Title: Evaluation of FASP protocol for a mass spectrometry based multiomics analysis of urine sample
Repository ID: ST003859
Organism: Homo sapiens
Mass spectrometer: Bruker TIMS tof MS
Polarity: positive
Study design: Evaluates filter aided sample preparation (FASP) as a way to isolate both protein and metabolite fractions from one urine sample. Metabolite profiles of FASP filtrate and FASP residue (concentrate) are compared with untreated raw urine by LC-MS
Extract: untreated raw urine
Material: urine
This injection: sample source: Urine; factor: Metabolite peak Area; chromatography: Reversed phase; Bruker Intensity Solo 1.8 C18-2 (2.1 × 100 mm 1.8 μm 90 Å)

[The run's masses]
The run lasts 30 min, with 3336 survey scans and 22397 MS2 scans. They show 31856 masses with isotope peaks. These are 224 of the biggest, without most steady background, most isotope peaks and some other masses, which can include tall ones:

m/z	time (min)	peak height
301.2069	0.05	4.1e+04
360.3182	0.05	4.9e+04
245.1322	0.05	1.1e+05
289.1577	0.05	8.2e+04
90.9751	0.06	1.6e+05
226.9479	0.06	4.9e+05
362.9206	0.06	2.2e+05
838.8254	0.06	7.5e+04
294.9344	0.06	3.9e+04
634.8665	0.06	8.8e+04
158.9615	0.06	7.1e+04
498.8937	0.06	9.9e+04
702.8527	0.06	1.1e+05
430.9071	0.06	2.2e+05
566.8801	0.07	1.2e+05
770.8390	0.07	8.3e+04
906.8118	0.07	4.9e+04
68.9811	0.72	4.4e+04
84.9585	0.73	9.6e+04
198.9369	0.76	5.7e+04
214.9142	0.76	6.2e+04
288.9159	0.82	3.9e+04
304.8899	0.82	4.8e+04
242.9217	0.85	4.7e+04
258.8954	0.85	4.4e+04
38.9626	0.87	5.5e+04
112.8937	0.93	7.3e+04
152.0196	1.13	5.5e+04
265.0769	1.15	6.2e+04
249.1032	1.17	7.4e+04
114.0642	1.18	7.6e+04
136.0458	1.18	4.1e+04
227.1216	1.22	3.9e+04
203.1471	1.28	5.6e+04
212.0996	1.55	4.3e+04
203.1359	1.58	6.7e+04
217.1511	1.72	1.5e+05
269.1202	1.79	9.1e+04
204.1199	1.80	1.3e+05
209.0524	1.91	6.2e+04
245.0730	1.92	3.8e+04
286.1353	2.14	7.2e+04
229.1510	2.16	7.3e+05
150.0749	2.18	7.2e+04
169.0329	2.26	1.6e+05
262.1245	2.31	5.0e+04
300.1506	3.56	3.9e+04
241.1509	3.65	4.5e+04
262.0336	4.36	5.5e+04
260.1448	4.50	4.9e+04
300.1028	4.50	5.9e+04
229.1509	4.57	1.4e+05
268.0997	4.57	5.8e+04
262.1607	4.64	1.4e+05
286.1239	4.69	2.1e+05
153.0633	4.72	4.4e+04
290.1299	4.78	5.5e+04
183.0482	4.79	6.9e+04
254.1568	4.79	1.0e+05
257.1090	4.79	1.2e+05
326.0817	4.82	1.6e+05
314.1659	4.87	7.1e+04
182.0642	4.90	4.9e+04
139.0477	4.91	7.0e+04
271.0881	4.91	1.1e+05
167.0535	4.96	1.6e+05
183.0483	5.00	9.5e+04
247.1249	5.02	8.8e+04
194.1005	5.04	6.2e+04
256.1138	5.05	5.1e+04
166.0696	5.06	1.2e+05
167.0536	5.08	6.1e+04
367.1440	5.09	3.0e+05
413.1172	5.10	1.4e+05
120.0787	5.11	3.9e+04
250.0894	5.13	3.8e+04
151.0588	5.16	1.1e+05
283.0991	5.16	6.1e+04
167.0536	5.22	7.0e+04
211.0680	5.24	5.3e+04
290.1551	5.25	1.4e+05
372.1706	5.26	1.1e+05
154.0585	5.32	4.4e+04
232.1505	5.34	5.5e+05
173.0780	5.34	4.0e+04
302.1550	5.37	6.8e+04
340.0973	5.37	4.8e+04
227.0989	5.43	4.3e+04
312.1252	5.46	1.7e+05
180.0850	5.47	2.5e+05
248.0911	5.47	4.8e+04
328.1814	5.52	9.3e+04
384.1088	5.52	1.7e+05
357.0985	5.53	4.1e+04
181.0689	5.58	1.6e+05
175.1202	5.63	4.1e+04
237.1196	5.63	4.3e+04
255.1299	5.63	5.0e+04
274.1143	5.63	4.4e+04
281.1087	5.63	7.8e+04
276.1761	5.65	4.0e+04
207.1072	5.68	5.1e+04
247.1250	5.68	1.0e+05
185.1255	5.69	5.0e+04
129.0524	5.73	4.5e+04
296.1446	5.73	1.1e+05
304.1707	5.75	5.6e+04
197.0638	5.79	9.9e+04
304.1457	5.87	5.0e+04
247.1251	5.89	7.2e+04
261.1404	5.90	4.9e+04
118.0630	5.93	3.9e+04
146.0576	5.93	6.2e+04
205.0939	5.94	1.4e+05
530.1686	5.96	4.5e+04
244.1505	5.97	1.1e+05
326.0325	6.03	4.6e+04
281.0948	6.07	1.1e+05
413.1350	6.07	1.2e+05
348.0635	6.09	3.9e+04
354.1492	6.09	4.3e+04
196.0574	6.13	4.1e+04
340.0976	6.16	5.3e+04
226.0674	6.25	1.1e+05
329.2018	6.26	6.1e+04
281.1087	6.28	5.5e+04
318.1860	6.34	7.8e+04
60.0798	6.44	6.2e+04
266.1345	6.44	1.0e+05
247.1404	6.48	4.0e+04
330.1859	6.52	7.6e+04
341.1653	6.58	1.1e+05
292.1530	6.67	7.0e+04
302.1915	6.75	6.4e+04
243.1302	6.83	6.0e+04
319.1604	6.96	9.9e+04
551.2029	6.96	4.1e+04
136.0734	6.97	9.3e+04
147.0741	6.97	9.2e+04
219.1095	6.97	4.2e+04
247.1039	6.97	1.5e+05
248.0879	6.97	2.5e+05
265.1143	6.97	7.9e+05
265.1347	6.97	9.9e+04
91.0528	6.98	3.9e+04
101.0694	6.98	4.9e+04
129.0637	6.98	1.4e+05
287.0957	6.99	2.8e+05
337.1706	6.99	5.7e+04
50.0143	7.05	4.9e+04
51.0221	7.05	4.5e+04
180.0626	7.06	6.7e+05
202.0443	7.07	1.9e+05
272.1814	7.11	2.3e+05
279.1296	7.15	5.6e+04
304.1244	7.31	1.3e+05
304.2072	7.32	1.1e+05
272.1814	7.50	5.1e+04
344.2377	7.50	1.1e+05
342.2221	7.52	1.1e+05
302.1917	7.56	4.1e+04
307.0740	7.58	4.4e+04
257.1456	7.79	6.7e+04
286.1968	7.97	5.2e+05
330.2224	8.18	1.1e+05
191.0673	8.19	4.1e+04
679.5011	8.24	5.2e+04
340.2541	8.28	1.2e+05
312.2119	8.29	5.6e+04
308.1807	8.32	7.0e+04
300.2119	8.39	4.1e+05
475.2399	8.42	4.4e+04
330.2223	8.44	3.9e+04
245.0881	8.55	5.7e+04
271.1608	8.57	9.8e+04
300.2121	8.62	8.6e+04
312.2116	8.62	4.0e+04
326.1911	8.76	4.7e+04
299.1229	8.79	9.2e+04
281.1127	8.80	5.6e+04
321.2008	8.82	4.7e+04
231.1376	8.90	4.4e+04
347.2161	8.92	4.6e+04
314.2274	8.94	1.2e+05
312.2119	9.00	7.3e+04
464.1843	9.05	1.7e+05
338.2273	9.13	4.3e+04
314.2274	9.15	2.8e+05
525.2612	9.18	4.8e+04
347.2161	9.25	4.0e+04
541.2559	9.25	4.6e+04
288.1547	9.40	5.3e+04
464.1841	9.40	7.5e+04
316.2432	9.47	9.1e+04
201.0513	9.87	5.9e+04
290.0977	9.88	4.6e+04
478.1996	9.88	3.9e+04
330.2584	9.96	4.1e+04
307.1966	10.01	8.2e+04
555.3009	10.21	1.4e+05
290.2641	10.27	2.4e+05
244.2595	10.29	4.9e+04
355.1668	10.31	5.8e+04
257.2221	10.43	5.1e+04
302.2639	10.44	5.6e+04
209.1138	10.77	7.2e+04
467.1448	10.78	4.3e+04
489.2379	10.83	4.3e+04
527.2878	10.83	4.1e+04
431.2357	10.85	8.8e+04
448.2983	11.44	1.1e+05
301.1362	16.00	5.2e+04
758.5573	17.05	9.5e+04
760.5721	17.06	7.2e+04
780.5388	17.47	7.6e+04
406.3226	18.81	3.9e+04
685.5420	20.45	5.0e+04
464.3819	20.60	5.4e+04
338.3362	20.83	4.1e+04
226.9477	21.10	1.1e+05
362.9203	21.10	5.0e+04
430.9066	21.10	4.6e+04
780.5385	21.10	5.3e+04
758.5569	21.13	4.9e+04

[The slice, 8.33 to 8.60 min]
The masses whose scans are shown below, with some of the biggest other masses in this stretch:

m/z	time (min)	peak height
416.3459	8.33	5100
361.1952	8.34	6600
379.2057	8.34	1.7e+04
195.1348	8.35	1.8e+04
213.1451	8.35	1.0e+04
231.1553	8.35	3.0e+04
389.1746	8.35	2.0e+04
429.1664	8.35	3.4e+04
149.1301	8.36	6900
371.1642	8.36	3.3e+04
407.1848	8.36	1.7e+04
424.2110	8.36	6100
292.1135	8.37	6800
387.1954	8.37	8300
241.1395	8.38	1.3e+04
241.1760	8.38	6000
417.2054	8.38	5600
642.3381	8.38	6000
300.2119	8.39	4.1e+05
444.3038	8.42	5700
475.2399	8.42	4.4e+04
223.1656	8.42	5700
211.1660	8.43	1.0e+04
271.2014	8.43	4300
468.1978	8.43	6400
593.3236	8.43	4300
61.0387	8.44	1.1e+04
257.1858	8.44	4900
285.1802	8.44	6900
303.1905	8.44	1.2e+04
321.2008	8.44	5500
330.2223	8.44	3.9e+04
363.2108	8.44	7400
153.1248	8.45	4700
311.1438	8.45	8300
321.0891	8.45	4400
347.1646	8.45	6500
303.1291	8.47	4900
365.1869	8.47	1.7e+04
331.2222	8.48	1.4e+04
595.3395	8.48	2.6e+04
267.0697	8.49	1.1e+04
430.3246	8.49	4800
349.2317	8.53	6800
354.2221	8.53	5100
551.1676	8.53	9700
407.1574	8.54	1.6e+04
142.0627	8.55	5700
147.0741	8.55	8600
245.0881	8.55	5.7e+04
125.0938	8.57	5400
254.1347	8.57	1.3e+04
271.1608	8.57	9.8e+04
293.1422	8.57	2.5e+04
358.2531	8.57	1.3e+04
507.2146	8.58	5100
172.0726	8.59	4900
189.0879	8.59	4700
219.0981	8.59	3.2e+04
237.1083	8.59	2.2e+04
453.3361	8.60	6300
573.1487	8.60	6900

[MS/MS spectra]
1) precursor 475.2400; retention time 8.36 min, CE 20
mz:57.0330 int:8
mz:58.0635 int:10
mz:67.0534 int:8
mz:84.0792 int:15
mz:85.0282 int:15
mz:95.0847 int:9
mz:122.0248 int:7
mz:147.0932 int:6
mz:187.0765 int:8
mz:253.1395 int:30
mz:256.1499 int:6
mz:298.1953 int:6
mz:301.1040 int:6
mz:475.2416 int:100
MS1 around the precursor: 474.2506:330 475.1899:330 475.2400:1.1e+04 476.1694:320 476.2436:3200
Ion formula probably C22H39N2O7S+. A better scan would help confirm this.
Ranked candidates for C22H38N2O7S [M+H]+:
CCCCCC=CC(CC(=O)OC(CC(=O)[O-])C[N+](C)(C)C)SCC(NC(C)=O)C(=O)O (in silico), p=11%
other, p=89%
Peak formulas, by exact mass:
475.2416: C22H39N2O7S+ (precursor)
147.0932: C6H15N2S+
95.0847: C7H11+
85.0282: C4H5O2+
84.0792: C5H10N+
67.0534: C5H7+
58.0635: C3H8N+
57.0330: C3H5O+

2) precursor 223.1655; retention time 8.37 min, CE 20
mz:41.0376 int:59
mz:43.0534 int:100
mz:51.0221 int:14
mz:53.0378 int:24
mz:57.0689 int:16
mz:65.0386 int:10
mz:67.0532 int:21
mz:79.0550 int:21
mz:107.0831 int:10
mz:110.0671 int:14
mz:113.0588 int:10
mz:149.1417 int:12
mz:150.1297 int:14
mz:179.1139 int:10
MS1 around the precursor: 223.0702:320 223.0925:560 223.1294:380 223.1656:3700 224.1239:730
Ion formula probably C14H23O2+. A better scan would help confirm this.
Peak formulas, by exact mass:
113.0588: C6H9O2+
107.0831: C8H11+
79.0550: C6H7+
67.0532: C5H7+
65.0386: C5H5+
57.0689: C4H9+
53.0378: C4H5+
51.0221: C4H3+
43.0534: C3H7+
41.0376: C3H5+

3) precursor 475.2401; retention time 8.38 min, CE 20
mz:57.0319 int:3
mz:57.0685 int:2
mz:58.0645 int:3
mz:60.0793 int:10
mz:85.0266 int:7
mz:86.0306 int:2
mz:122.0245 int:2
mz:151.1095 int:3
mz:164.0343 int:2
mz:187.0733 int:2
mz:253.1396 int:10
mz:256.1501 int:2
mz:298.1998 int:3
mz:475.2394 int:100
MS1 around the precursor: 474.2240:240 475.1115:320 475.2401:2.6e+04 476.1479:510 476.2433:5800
C22H39N2O7S+; most likely C22H38N2O7S as [M+H]+. No structure assigned. A better scan would help confirm this.
Ranked candidates for C22H38N2O7S [M+H]+:
CCCCCC=CC(CC(=O)OC(CC(=O)[O-])C[N+](C)(C)C)SCC(NC(C)=O)C(=O)O (in silico), p=12%
other, p=88%
Peak formulas, by exact mass:
475.2394: C22H39N2O7S+ (precursor)
298.1998: C16H28NO4+
256.1501: C13H22NO4+
187.0733: C12H11O2+
164.0343: C8H6NO3+
151.1095: C10H15O+
85.0266: C4H5O2+
60.0793: C3H10N+
58.0645: C3H8N+
57.0685: C4H9+
57.0319: C3H5O+

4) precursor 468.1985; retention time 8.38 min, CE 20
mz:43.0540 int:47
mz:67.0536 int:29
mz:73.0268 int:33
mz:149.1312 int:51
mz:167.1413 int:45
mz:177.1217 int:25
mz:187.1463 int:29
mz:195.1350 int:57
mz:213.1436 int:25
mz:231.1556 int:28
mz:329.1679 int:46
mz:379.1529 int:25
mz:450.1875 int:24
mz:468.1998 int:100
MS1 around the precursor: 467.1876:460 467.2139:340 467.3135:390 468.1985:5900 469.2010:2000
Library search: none. Formula: undetermined. Losses from the precursor: H2O to 450.1875. Small ions: 73.0268 C3H5O2+, 43.0540 C3H7+.

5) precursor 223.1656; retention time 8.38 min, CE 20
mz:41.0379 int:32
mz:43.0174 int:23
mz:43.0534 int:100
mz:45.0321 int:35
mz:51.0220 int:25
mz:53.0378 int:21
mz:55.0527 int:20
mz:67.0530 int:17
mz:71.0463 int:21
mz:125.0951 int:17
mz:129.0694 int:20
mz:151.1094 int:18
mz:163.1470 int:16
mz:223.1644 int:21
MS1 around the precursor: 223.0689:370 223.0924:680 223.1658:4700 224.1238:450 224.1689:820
Ion formula probably C14H23O2+. A better scan would help confirm this.
Peak formulas, by exact mass:
163.1470: C12H19+ (C2H4O2 lost)
151.1094: C10H15O+ (C4H8O lost)
125.0951: C8H13O+ (C6H10O lost)
67.0530: C5H7+
55.0527: C4H7+
53.0378: C4H5+
51.0220: C4H3+
45.0321: C2H5O+
43.0534: C3H7+
43.0174: C2H3O+
41.0379: C3H5+

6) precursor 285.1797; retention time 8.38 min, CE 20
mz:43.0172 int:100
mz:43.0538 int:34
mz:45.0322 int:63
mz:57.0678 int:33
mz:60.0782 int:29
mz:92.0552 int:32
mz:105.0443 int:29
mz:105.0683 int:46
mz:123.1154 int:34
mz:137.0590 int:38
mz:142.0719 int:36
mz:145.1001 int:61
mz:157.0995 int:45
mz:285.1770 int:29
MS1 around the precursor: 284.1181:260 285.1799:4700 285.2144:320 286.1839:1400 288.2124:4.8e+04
The ion is C19H25O2+. A better scan would help confirm this.
Peak formulas, by exact mass:
157.0995: C12H13+
145.1001: C11H13+
137.0590: C8H9O2+
123.1154: C9H15+
105.0683: C8H9+
57.0678: C4H9+
45.0322: C2H5O+
43.0538: C3H7+
43.0172: C2H3O+

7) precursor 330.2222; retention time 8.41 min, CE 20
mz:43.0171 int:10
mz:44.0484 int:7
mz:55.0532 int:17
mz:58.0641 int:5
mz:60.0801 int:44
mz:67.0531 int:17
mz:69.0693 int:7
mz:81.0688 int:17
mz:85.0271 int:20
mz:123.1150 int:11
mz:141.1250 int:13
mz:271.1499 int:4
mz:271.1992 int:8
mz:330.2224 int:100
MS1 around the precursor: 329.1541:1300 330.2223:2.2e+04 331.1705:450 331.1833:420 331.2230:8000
C17H32NO5+; most likely C17H31NO5 as [M+H]+. No structure assigned.
Peak formulas, by exact mass:
330.2224: C17H32NO5+ (precursor)
271.1499: C14H23O5+ (C3H9N lost)
141.1250: C9H17O+
123.1150: C9H15+
85.0271: C4H5O2+
81.0688: C6H9+
69.0693: C5H9+
67.0531: C5H7+
60.0801: C3H10N+
58.0641: C3H8N+
55.0532: C4H7+
44.0484: C2H6N+
43.0171: C2H3O+

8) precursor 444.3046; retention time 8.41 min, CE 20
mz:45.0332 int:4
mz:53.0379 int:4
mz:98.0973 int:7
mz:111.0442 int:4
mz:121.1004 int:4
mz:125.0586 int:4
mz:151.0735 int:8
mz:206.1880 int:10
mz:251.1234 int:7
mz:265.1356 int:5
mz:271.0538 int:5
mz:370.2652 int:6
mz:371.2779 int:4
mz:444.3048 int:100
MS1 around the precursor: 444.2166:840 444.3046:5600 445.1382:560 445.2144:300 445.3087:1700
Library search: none. Tentative formulas, best first: C22H42N3O6+ 0.11. Small ions: 98.0973 C6H12N+, 45.0332 C2H5O+.

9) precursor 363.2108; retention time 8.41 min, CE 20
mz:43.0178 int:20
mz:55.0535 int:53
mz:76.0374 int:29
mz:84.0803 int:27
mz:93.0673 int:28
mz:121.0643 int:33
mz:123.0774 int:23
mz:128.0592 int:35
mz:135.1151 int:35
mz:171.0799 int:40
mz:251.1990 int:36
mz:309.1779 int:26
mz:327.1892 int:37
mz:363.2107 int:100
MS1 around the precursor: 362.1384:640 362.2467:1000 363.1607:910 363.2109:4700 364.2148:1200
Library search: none. Formula: undetermined. Losses from the precursor: 2 H2O to 327.1892, 3 H2O to 309.1779. Small ions: 84.0803 C5H10N+, 76.0374 C2H6NO2+, 55.0535 C4H7+, 43.0178 C2H3O+. Possible markers: 84.0803 (lysine or pipecolate immonium).

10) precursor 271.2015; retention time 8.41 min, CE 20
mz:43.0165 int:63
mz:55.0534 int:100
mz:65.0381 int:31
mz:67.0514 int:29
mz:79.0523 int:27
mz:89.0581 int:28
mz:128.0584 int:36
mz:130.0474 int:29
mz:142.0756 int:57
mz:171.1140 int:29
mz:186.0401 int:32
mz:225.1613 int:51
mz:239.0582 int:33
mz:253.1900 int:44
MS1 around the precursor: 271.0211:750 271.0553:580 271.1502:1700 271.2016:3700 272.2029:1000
Ion formula probably C19H27O+. The call may need more than this one scan. The spectrum may be mixed.
Peak formulas, by exact mass:
225.1613: C17H21+ (C2H6O lost)
171.1140: C13H15+
79.0523: C6H7+
65.0381: C5H5+
55.0534: C4H7+
43.0165: C2H3O+

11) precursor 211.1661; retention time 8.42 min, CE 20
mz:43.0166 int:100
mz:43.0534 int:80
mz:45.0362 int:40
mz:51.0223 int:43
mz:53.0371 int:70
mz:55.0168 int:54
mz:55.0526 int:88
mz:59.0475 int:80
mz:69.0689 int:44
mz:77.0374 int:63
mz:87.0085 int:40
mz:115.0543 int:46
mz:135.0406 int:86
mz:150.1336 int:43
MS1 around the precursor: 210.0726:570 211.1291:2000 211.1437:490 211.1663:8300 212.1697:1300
The ion is C13H23O2+. A better scan would help confirm this.
Ranked candidates for C13H22O2 [M+H]+:
Neryl propionate, CCC(=O)OCC=C(C)CCC=C(C)C, p=8%
Harzianumol E, C=CC=CCCC(O)C(O)CCC=CC, p=4%
other, p=88%
Peak formulas, by exact mass:
77.0374: C6H5+
69.0689: C5H9+
59.0475: C3H7O+
55.0526: C4H7+
55.0168: C3H3O+
53.0371: C4H5+
51.0223: C4H3+
43.0534: C3H7+
43.0166: C2H3O+

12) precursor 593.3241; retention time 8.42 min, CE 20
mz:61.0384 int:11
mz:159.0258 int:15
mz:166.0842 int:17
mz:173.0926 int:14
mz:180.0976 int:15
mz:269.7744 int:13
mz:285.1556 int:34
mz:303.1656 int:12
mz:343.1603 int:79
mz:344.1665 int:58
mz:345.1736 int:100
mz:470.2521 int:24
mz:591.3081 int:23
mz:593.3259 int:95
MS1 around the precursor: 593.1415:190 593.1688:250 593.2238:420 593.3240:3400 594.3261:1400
C33H45N4O6+; most likely C33H44N4O6 as [M+H]+. No structure assigned. Likely class: Tetrapyrroles and derivatives. A better scan would help confirm this.
Ranked candidates for C33H44N4O6 [M+H]+:
CCC1=C(C)C(=O)NC1CC1=NC(=Cc2[nH]c(CC3NC(=O)C(CC)C3C)c(C)c2CCC(=O)O)C(CCC(=O)O)=C1C (in silico), p=10%
CCC=C(C)C(Cc1[nH]c(C=C2N=C(CC3NC(=O)C(C)=C3CC)C(C)=C2CCC(=O)O)c(CCC(=O)O)c1C)NC=O, p=3%
other, p=87%
Peak formulas, by exact mass:
593.3259: C33H45N4O6+ (precursor)
470.2521: C27H36NO6+
345.1736: C14H25N4O6+
180.0976: C5H14N3O4+
173.0926: C7H13N2O3+
166.0842: C9H12NO2+

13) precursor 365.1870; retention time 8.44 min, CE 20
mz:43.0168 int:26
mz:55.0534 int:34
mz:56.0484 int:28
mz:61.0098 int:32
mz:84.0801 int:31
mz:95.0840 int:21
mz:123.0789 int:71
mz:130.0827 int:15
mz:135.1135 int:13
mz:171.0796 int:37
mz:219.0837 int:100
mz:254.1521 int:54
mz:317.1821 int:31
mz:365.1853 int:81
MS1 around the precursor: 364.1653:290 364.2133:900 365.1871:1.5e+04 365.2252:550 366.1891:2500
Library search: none. Tentative formulas, best first: C19H29N2O3S+ 0.38. Losses from the precursor: CH4S to 317.1821. Small ions: 84.0801 C5H10N+, 56.0484 C3H6N+, 55.0534 C4H7+, 43.0168 C2H3O+. Possible markers: 84.0801 (lysine or pipecolate immonium).

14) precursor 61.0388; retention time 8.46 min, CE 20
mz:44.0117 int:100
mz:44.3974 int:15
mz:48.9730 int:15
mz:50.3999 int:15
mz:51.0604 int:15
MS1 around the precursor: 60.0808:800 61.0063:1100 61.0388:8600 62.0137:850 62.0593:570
Ion formula probably CH5N2O+.
Ranked candidates for CH4N2O [M+H]+:
Urea, NC(N)=O, p=41%
other, p=59%
Peak formulas, by exact mass:
44.0117: CH2NO+ (NH3 lost)

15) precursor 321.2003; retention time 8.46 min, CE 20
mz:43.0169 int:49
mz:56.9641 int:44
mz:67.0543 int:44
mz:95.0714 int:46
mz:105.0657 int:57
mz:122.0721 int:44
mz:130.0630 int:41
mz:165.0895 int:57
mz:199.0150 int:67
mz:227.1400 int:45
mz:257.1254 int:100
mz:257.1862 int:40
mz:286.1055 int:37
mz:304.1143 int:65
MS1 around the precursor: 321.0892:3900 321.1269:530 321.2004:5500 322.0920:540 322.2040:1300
Ion formula probably C19H29O4+. A better scan would help confirm this. Some main peaks are unassigned, so the spectrum may be mixed.

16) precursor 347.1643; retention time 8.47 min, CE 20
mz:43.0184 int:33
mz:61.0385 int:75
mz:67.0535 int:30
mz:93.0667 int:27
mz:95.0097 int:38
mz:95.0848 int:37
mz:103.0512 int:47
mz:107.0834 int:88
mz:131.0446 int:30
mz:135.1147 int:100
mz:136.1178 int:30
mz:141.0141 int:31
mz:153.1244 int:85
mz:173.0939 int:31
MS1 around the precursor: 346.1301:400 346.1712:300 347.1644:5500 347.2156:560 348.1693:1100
Ion formula probably C16H27O8+. A better scan would help confirm this. Some main peaks are unassigned, so the spectrum may be mixed.

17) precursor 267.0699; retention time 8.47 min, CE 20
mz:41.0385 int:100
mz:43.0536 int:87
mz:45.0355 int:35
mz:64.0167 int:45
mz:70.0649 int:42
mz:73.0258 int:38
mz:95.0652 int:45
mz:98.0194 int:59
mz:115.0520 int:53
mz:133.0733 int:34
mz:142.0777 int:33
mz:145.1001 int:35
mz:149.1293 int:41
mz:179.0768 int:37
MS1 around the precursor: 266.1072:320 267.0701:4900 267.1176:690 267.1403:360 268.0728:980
C13H12N2NaO3+; most likely C13H12N2O3 as [M+Na]+. No structure assigned. Likely class: Carboxylic acids and derivatives. Another ion of the same compound would help confirm this.
Peak formulas, by exact mass:
98.0194: C2H5NNaO2+
70.0649: C4H8N+
43.0536: C3H7+
41.0385: C3H5+

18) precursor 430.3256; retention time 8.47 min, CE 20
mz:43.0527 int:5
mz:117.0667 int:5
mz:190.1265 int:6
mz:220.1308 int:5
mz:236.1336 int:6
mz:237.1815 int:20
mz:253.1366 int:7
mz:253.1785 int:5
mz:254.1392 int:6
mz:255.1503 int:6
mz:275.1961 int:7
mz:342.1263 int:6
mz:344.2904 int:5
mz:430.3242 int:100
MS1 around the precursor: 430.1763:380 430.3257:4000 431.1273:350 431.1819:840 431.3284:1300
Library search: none. Formula: undetermined. Small ions: 43.0527 C3H7+.

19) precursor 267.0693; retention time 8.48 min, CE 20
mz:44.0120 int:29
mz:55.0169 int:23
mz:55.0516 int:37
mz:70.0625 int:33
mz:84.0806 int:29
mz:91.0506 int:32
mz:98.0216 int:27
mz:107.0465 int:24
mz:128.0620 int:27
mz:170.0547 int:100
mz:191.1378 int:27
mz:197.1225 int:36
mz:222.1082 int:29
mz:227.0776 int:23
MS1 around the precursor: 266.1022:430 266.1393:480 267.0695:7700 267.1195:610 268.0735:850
Ion formula probably C13H12N2NaO3+. Another ion of the same compound would help confirm this.

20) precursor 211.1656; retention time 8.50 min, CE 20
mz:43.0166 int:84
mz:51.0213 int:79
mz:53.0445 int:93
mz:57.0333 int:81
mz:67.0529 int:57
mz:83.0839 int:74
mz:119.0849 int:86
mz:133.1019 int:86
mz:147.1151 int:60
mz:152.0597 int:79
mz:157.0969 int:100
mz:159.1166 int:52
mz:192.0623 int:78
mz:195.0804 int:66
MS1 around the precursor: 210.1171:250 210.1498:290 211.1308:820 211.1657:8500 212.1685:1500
Ion formula probably C13H23O2+. A better scan would help confirm this. Some main peaks are unassigned, so the spectrum may be mixed.

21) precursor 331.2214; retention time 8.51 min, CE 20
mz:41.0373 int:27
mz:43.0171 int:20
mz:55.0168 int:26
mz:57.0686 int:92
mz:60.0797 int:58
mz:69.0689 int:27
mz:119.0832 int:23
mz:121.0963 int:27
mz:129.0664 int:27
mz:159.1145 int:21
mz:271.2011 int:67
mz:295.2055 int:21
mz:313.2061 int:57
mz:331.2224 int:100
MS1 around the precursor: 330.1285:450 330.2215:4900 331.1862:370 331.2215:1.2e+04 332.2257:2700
The ion is C21H31O3+. A better scan would help confirm this.

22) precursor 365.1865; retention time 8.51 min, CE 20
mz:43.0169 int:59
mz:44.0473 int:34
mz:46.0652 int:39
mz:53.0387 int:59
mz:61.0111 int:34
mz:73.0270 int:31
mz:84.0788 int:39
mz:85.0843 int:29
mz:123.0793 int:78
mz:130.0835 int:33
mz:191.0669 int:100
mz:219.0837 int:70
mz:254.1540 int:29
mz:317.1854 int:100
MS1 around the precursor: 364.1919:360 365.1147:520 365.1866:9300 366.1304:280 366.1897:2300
C16H33N2O3S2+; most likely C16H32N2O3S2 as [M+H]+. No structure assigned. A better scan would help confirm this.
Ranked candidates for C16H32N2O3S2 [M+H]+:
CSCCC(CCCCC(=O)NCCCCC(N)C(=O)O)SC (in silico), p=13%
other, p=87%
Peak formulas, by exact mass:
317.1854: C15H29N2O3S+ (CH4S lost)
254.1540: C14H24NOS+
219.0837: C10H19OS2+
191.0669: C7H15N2S2+
123.0793: C8H11O+
84.0788: C5H10N+
73.0270: C3H5O2+
61.0111: C2H5S+
53.0387: C4H5+
46.0652: C2H8N+
44.0473: C2H6N+
43.0169: C2H3O+

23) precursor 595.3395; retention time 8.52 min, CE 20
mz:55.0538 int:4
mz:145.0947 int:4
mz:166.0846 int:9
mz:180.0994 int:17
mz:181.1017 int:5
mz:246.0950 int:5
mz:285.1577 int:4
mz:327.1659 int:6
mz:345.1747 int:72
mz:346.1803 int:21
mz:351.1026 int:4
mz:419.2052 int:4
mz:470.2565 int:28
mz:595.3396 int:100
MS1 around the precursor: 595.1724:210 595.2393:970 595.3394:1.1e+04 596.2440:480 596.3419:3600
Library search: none. Formula: undetermined. Small ions: 145.0947 C6H13N2O2+, 55.0538 C4H7+.

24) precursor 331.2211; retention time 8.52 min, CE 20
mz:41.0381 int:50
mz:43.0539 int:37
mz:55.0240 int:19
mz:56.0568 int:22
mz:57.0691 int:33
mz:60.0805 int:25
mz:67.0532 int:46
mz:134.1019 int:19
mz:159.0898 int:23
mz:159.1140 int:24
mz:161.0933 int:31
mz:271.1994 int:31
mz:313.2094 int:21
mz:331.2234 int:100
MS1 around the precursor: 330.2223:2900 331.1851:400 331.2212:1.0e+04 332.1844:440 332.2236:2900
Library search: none. Tentative formulas, best first: C16H31N2O5+ 0.73. Top candidate: [M+H]+ of C16H30N2O5. Under C16H31N2O5+: assigned product ions: 313.2094 C16H29N2O4+, 271.1994 C14H27N2O3+, 159.0898 C10H11N2+, 67.0532 C5H7+, 60.0805 C3H10N+, 57.0691 C4H9+, 43.0539 C3H7+, 41.0381 C3H5+. Losses from the precursor: H2O to 313.2094, C2H4O2 to 271.1994.

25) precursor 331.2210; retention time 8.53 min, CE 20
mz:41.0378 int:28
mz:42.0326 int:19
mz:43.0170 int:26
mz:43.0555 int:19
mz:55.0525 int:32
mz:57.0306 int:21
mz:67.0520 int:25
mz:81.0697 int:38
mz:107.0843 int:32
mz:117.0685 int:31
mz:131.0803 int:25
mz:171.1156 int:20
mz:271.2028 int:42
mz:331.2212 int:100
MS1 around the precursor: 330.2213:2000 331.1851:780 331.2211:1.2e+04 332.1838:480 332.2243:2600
C21H31O3+; most likely C21H30O3 as [M+H]+. No structure assigned. A better scan would help confirm this.
Ranked candidates for C21H30O3 [M+H]+:
Trestolone acetate, CC(=O)OC1CCC2C3C(C)CC4=CC(=O)CCC4C3CCC12C, p=35%
Dehydroepiandrosterone acetate, CC(=O)OC1CCC2(C)C(=CCC3C4CCC(=O)C4(C)CCC32)C1, p=6%
testosterone acetate, CC(=O)OC1CCC2C3CCC4=CC(=O)CCC4(C)C3CCC12C, p=5%
COC(=O)C1(C)CCCC2(C)C3CCC4CC3(C=C4C=O)CCC12, p=5%
CC(=O)OC1CCC2C3CC(=O)C4CC=CCC4(C)C3CCC12C, p=4%
other, p=45%
Peak formulas, by exact mass:
331.2212: C21H31O3+ (precursor)
271.2028: C19H27O+ (C2H4O2 lost)
171.1156: C13H15+
117.0685: C9H9+
107.0843: C8H11+
81.0697: C6H9+
67.0520: C5H7+
55.0525: C4H7+
43.0555: C3H7+
43.0170: C2H3O+
41.0378: C3H5+

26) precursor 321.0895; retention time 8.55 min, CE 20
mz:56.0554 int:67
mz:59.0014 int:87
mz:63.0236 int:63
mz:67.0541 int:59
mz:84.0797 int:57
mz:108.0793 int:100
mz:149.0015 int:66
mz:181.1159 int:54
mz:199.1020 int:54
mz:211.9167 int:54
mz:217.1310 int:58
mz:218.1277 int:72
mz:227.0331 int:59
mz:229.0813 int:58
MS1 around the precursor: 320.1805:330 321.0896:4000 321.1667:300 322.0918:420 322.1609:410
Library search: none. Formula: undetermined. Small ions: 84.0797 C5H10N+. Possible markers: 84.0797 (lysine or pipecolate immonium).

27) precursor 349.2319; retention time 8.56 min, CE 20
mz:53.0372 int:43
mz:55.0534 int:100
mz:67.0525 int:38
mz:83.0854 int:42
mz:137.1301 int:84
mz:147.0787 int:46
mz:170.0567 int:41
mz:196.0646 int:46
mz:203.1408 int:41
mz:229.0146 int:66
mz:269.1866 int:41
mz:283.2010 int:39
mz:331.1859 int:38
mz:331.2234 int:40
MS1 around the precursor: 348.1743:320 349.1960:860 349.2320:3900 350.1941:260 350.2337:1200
The ion is C21H33O4+. A better scan would help confirm this.
Ranked candidates for C21H32O4 [M+H]+:
Alfadolone, CC12CC(=O)C3C(CCC4CC(O)CCC43C)C1CCC2C(=O)CO, p=26%
CC(=O)C1(O)CCC2C3CCC4CC(O)CCC4(C)C3C(=O)CC21C, p=21%
other, p=53%
Peak formulas, by exact mass:
331.2234: C21H31O3+ (H2O lost)
283.2010: C20H27O+
269.1866: C19H25O+
203.1408: C14H19O+
147.0787: C10H11O+
137.1301: C10H17+
83.0854: C6H11+
67.0525: C5H7+
55.0534: C4H7+
53.0372: C4H5+

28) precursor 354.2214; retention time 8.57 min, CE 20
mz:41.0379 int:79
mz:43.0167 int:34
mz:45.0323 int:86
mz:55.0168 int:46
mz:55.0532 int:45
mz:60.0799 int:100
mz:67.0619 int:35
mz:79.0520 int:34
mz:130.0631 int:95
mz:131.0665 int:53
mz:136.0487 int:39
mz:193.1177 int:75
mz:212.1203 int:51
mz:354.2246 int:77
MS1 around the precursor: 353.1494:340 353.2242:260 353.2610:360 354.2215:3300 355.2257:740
Ion formula probably C19H32NO5+. A better scan would help confirm this.
Peak formulas, by exact mass:
354.2246: C19H32NO5+ (precursor)
130.0631: C9H8N+
79.0520: C6H7+
60.0799: C3H10N+
55.0532: C4H7+
55.0168: C3H3O+
45.0323: C2H5O+
43.0167: C2H3O+
41.0379: C3H5+

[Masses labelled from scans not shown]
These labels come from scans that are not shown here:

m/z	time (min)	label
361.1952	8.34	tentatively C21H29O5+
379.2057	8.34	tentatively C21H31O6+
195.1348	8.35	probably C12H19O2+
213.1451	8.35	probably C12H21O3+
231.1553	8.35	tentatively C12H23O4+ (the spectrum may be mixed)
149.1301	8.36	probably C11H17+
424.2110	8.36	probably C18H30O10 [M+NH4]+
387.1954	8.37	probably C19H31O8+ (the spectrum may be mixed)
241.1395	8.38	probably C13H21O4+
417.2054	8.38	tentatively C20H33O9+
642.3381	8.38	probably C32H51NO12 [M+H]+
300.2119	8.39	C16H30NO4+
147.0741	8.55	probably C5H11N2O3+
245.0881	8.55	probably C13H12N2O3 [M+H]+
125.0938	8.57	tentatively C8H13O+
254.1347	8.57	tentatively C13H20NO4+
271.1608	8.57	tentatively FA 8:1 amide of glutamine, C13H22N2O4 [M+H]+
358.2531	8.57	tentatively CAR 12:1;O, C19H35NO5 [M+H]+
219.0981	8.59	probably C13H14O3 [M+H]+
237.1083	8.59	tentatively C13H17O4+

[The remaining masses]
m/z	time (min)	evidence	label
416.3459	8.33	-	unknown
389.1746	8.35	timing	probably [M+H-H2O]+ of the molecule that gives 424.2110 (C18H30O10)
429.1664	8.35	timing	probably [M+Na]+ of the molecule that gives 424.2110 (C18H30O10)
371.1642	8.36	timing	probably [M+H-2H2O]+ of the molecule that gives 424.2110 (C18H30O10)
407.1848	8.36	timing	probably [M+H]+ of the molecule that gives 424.2110 (C18H30O10)
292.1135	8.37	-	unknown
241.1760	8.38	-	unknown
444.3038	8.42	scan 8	unknown
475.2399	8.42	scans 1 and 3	probably C22H38N2O7S [M+H]+
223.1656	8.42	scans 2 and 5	tentatively C14H23O2+
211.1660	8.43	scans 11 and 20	probably C13H23O2+
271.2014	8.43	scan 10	tentatively C19H27O+ (the spectrum may be mixed)
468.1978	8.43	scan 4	unknown
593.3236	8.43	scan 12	probably C33H44N4O6 [M+H]+
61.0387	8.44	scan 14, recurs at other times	tentatively CH5N2O+ (perhaps background, or a peak's tail)
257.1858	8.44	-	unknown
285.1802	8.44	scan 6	probably C19H25O2+
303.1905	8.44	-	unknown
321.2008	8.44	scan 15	tentatively C19H29O4+ (the spectrum may be mixed)
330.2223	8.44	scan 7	probably C17H31NO5 [M+H]+
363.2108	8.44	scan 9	unknown
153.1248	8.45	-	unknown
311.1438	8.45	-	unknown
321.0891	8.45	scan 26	unknown
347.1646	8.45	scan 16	tentatively C16H27O8+ (the spectrum may be mixed)
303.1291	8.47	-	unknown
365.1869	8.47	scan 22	probably C16H32N2O3S2 [M+H]+
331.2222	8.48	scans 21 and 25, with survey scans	probably an isotope peak of 330.2223, and not the ion that its scan alone suggests
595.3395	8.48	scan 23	unknown
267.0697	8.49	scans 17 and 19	probably C13H12N2O3 [M+Na]+
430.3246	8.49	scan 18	unknown
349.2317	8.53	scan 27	probably C21H33O4+
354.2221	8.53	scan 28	tentatively C19H32NO5+
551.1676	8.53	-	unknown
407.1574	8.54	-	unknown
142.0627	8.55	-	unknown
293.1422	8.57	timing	probably [M+Na]+ of the molecule that gives 271.1608 (tentatively FA 8:1 amide of glutamine)
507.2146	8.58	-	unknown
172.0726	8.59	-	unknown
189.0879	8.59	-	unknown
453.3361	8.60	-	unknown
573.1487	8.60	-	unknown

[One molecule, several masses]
- At 8.36 min, 5 masses probably come from one molecule, C18H30O10: 424.2110 [M+NH4]+, 407.1848 [M+H]+, 429.1664 [M+Na]+, 389.1746 [M+H-H2O]+ and 371.1642 [M+H-2H2O]+.
- At 8.57 min, 2 masses probably come from one molecule, tentatively FA 8:1 amide of glutamine (C13H22N2O4): 271.1608 [M+H]+ and 293.1422 [M+Na]+.